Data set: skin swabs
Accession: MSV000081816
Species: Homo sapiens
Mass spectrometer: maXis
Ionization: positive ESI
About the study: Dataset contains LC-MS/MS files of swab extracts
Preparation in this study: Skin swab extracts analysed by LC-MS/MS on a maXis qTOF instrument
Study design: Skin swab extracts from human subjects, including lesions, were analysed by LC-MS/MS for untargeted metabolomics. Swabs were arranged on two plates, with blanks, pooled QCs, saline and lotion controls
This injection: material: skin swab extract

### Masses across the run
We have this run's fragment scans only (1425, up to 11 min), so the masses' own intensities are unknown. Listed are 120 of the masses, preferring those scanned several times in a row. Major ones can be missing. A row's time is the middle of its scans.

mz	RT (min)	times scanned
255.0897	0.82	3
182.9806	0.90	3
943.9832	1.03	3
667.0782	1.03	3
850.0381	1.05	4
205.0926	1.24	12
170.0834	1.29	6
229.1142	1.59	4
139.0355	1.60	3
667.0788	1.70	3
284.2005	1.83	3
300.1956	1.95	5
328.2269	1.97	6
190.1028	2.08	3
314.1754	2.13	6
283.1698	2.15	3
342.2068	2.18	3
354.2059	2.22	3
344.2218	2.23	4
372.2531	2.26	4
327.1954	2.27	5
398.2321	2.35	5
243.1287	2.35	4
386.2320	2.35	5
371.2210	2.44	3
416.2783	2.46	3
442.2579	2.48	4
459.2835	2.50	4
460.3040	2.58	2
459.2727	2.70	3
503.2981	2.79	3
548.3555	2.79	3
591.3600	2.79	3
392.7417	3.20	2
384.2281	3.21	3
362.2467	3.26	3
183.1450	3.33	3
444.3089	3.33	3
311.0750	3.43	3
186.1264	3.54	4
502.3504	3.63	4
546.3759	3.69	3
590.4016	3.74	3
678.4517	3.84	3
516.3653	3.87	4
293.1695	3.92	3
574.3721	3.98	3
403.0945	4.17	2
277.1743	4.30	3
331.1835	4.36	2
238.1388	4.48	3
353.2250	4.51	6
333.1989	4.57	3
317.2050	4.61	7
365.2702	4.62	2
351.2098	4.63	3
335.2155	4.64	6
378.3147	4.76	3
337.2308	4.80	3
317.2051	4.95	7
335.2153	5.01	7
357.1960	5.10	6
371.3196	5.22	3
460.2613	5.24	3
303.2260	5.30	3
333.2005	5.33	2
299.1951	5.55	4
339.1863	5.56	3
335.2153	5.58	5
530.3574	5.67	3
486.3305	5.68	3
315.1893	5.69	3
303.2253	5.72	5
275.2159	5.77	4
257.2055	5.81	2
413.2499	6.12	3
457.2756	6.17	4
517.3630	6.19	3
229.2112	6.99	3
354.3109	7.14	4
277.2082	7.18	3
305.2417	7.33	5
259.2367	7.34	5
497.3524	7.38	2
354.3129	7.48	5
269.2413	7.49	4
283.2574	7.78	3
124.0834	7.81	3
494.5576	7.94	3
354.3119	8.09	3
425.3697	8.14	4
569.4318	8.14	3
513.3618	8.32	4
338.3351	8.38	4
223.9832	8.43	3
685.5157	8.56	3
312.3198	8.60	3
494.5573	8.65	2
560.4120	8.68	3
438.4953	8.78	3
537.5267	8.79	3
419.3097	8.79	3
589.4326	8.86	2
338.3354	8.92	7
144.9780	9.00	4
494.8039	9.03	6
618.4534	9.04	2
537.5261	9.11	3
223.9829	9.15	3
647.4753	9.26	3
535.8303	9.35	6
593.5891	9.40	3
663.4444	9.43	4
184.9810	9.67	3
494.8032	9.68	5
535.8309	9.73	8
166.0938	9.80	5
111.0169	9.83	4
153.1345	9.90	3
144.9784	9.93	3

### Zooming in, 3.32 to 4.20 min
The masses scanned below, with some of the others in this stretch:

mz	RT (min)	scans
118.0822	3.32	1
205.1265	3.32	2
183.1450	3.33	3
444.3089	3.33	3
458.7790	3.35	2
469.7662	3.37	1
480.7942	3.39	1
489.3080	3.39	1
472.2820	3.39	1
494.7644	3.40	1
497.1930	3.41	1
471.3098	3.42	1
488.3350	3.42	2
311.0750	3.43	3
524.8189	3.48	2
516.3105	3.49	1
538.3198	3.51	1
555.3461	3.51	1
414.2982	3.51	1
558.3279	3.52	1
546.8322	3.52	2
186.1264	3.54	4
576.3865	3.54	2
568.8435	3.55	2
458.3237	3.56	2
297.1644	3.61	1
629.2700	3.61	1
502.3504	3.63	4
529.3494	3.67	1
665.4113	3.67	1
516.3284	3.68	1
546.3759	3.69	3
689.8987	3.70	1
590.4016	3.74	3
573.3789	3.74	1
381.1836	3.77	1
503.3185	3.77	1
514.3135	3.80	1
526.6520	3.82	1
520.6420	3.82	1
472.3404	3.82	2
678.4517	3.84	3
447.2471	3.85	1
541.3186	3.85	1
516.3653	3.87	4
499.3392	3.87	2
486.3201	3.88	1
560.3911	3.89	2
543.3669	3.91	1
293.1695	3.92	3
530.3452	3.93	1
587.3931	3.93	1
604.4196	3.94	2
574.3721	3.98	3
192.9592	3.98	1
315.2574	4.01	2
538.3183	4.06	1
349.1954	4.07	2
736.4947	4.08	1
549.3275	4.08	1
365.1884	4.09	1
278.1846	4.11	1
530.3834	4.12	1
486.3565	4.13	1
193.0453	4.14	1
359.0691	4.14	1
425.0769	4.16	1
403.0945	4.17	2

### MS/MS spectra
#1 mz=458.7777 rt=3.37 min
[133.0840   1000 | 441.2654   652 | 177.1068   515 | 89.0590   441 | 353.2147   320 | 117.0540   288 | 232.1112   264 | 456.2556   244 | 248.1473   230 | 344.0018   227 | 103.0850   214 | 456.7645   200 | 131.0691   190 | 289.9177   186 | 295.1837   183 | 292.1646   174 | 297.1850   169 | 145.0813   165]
By mass alone: 117.0540 C5H9O3+, 103.0850 C4H11N2O+, 89.0590 C4H9O2+. Possible markers: 89.0590 (polyethylene glycol unit).

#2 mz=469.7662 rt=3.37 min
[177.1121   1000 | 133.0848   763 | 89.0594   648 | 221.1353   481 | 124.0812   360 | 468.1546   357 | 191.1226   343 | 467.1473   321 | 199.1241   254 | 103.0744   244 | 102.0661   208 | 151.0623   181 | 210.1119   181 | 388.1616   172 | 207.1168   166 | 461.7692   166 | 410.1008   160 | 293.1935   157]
By mass alone: 89.0594 C4H9O2+. Possible markers: 89.0594 (polyethylene glycol unit).

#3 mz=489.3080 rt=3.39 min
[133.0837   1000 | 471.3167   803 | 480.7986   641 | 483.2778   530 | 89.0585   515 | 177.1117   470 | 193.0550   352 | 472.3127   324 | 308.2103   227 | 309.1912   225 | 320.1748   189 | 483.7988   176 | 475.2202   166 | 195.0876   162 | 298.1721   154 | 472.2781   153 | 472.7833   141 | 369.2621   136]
Losses from the precursor: NH3 to 472.2781. By mass alone: 89.0585 C4H9O2+. Possible markers: 89.0585 (polyethylene glycol unit).

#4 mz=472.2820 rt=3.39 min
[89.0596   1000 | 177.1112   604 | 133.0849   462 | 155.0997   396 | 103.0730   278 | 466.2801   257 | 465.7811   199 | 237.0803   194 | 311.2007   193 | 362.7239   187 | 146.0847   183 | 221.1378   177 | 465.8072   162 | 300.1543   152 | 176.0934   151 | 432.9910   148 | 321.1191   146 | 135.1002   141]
By mass alone: 135.1002 C6H15O3+, 89.0596 C4H9O2+. Possible markers: 89.0596 (polyethylene glycol unit).

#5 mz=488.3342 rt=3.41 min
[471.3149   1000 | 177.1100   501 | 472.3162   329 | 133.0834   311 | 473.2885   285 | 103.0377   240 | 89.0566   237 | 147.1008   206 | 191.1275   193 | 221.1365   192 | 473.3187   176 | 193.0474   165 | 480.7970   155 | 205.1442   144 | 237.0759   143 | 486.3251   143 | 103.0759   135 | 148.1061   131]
By mass alone: 148.1061 C5H14N3O2+, 103.0377 C4H7O3+.

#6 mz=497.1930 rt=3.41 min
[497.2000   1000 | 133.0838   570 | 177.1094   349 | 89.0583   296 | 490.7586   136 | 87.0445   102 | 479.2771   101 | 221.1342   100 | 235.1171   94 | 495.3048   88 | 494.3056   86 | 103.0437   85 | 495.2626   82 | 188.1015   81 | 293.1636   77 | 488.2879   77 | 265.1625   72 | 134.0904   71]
Ion formula probably C22H34NaO11+. This ion alone may not settle the call.

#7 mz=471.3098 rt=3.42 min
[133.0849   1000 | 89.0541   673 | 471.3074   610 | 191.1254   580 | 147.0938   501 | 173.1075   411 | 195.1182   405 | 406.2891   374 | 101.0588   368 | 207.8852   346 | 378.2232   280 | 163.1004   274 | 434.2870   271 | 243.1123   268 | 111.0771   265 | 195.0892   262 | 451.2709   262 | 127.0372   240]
No confident match or formula.

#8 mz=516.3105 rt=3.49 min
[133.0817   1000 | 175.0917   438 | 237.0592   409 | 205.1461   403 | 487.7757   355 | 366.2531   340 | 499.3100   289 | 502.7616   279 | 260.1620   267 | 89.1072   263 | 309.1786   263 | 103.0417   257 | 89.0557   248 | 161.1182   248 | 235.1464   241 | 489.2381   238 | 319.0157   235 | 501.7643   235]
By mass alone: 89.1072 C4H13N2+.

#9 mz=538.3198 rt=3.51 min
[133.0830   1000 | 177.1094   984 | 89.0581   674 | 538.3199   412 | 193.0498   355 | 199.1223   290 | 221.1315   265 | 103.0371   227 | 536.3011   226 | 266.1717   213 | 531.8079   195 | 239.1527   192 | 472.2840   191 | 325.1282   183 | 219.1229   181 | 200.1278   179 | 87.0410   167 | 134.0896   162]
By mass alone: 103.0371 C4H7O3+, 89.0581 C4H9O2+. Possible markers: 89.0581 (polyethylene glycol unit).

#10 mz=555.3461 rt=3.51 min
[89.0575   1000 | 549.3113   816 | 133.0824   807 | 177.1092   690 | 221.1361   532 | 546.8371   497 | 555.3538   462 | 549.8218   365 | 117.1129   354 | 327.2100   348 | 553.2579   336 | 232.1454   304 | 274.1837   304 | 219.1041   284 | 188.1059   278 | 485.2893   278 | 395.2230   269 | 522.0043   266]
By mass alone: 117.1129 C4H13N4+.

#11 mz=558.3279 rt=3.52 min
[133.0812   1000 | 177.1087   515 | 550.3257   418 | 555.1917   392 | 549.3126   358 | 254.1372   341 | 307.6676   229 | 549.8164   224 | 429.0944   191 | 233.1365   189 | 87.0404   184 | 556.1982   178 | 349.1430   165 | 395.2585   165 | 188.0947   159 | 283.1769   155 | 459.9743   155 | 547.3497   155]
No confident match or formula.

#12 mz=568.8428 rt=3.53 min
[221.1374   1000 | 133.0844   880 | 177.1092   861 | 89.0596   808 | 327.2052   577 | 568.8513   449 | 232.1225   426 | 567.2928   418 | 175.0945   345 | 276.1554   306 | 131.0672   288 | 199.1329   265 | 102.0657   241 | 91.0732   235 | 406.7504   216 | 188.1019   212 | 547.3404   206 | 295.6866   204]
By mass alone: 89.0596 C4H9O2+. Possible markers: 89.0596 (polyethylene glycol unit).

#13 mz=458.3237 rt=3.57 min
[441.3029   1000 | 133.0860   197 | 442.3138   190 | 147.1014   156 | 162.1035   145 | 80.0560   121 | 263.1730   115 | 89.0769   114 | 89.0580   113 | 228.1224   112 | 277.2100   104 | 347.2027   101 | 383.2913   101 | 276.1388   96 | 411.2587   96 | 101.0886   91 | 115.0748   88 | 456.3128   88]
Losses from the precursor: C2H5NO2 to 383.2913. By mass alone: 89.0580 C4H9O2+.

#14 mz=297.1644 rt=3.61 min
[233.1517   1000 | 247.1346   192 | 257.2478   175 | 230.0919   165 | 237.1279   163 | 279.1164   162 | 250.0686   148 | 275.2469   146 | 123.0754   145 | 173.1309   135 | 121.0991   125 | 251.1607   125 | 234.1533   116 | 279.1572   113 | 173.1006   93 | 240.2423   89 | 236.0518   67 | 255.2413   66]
Losses from the precursor: CH2O2 to 251.1607. Formula candidates: C11H25N2O7+ 0.20.

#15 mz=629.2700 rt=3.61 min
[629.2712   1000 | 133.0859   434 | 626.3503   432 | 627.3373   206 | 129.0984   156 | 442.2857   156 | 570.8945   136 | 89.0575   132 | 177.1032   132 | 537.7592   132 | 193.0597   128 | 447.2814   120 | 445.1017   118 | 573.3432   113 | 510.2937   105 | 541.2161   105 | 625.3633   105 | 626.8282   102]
Ion formula probably C28H46NaO14+. This ion alone may not settle the call.

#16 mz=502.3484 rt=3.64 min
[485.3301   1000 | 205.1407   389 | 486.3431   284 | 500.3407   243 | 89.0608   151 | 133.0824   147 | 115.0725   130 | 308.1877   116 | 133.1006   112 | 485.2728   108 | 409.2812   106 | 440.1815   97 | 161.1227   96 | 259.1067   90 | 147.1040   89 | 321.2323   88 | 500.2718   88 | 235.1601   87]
By mass alone: 89.0608 C4H9O2+. Possible markers: 89.0608 (polyethylene glycol unit).

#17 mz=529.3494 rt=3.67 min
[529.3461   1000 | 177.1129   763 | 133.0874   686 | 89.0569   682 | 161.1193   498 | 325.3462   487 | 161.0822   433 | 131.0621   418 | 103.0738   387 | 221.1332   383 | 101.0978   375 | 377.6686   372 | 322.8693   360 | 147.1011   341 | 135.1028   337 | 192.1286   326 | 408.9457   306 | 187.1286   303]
By mass alone: 101.0978 C6H13O+.

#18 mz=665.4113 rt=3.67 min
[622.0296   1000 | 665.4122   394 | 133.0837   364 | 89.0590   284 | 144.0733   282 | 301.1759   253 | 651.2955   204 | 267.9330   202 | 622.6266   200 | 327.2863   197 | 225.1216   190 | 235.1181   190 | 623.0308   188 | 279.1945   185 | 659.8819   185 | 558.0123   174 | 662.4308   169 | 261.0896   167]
By mass alone: 89.0590 C4H9O2+. Possible markers: 89.0590 (polyethylene glycol unit).

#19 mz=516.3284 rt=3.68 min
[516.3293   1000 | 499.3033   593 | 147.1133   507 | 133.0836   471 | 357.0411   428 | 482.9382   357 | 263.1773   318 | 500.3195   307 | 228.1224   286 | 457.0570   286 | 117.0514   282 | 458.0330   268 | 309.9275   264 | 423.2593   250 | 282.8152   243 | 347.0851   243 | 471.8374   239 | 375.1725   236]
Ion formula probably C23H48NO11+. What was isolated is the M+2 isotope of that ion.

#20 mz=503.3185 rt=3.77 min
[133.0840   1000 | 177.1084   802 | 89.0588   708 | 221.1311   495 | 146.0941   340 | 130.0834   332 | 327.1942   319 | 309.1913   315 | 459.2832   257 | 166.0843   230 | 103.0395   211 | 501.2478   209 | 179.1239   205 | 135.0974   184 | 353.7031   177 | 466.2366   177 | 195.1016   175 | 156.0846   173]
By mass alone: 89.0588 C4H9O2+. Possible markers: 89.0588 (polyethylene glycol unit).

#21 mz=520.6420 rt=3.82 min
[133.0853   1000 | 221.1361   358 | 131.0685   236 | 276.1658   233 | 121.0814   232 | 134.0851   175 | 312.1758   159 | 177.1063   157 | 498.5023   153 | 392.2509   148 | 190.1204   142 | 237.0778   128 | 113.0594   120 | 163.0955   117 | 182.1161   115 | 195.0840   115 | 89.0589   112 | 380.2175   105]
By mass alone: 89.0589 C4H9O2+.

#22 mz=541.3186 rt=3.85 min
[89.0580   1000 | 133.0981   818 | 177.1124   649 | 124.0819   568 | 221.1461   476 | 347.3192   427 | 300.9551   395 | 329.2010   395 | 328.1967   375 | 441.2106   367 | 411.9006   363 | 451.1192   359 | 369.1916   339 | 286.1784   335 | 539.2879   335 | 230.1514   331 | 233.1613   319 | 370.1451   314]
Ion formula probably C25H49O12+. This ion alone may not settle the call. Much of the strong signal is not assigned to this ion.

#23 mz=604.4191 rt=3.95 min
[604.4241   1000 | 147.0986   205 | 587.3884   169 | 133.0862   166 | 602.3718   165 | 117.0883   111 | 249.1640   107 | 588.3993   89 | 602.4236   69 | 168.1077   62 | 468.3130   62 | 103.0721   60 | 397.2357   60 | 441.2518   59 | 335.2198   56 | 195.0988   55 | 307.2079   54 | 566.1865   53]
Losses from the precursor: NH3 to 587.3884.

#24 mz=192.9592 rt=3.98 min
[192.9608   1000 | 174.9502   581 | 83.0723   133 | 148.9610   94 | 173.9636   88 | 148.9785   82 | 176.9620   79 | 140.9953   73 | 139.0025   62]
Formula candidates: C4H6BrN2O2+ 0.14.

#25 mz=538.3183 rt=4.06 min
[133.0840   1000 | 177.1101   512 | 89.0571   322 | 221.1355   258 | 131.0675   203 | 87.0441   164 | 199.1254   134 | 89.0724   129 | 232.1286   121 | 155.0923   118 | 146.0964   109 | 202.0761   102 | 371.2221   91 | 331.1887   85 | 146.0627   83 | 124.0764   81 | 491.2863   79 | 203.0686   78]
By mass alone: 89.0724 C3H9N2O+, 87.0441 C4H7O2+.

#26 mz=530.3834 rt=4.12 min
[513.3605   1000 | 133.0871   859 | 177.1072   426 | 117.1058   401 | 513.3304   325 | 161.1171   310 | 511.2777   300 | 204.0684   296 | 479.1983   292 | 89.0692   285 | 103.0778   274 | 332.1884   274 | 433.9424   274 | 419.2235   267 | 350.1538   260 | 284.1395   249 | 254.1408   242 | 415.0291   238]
Ion formula probably C32H52NO5+.

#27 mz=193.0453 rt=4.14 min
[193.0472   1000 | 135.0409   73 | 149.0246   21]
Ion formula probably C8H10NaO4+. A better scan would help confirm this. (p = 0.79).
Assigned peaks: 193.0472: C8H10NaO4+ precursor; 135.0409: C6H8NaO2+

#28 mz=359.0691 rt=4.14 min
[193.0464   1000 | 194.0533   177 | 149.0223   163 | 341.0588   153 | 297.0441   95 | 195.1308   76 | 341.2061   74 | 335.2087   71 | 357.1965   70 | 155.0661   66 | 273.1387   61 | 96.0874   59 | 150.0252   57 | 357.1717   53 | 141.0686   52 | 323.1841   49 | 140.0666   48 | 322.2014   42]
Losses from the precursor: H2O to 341.0588. Formula candidates: C13H15N2O10+ 0.18.

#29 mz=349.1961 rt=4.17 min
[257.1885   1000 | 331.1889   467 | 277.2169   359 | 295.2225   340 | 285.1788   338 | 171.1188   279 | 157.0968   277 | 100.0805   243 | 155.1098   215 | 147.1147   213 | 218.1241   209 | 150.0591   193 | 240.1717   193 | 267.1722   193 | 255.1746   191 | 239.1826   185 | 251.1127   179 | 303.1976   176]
Ion formula probably C20H29O5+. A better scan would help confirm this. Much of the strong signal is not assigned to this ion.

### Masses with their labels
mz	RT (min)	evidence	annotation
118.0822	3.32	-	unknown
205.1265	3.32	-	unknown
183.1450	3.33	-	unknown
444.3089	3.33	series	probably a PEG-type polymer or detergent, in a series with steps of C2H4O
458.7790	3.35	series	probably a PEG-type polymer or detergent, in a series with steps of C2H4O
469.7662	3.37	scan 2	unknown
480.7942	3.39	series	probably a PEG-type polymer or detergent, in a series with steps of C2H4O
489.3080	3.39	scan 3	unknown
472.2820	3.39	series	probably a PEG-type polymer or detergent, in a series with steps of C2H4O
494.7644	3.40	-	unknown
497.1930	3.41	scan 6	tentatively C22H34NaO11+
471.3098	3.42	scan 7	unknown
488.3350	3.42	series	probably a PEG-type polymer or detergent, in a series with steps of C2H4O
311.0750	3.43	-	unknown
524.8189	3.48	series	probably a PEG-type polymer or detergent, in a series with steps of C2H4O
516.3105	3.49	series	probably a PEG-type polymer or detergent, in a series with steps of C2H4O
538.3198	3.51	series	probably a PEG-type polymer or detergent, in a series with steps of C2H4O
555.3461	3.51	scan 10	unknown
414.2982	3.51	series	probably a PEG-type polymer or detergent, in a series with steps of C2H4O
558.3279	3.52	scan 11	unknown
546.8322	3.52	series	probably a PEG-type polymer or detergent, in a series with steps of C2H4O
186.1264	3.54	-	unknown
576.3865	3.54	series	probably a PEG-type polymer or detergent, in a series with steps of C2H4O
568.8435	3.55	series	probably a PEG-type polymer or detergent, in a series with steps of C2H4O
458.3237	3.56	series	probably a PEG-type polymer or detergent, in a series with steps of C2H4O
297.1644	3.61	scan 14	unknown
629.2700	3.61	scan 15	tentatively C28H46NaO14+
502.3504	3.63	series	probably a PEG-type polymer or detergent, in a series with steps of C2H4O
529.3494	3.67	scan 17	unknown
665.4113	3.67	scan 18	unknown
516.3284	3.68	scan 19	perhaps an isotope peak of C23H48NO11+
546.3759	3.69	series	probably a PEG-type polymer or detergent, in a series with steps of C2H4O
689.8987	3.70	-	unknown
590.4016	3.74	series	probably a PEG-type polymer or detergent, in a series with steps of C2H4O
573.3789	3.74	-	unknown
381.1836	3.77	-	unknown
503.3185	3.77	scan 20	unknown
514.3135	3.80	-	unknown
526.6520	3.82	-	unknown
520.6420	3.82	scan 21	unknown
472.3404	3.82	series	probably a PEG-type polymer or detergent, in a series with steps of C2H4O
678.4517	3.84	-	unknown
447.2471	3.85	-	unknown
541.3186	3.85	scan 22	tentatively C25H49O12+ (the spectrum may be mixed)
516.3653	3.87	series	probably a PEG-type polymer or detergent, in a series with steps of C2H4O
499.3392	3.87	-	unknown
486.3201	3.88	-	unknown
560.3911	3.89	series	probably a PEG-type polymer or detergent, in a series with steps of C2H4O
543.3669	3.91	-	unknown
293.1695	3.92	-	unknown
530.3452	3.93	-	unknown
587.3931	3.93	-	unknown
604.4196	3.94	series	probably a PEG-type polymer or detergent, in a series with steps of C2H4O
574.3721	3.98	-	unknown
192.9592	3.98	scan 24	unknown
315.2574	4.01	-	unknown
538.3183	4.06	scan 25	unknown
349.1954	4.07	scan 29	tentatively C20H29O5+ (the spectrum may be mixed)
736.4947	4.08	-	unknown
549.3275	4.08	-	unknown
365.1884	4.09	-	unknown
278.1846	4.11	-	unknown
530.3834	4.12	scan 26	tentatively C32H52NO5+
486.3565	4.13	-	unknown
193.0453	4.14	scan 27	tentatively C8H10NaO4+
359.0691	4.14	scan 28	unknown
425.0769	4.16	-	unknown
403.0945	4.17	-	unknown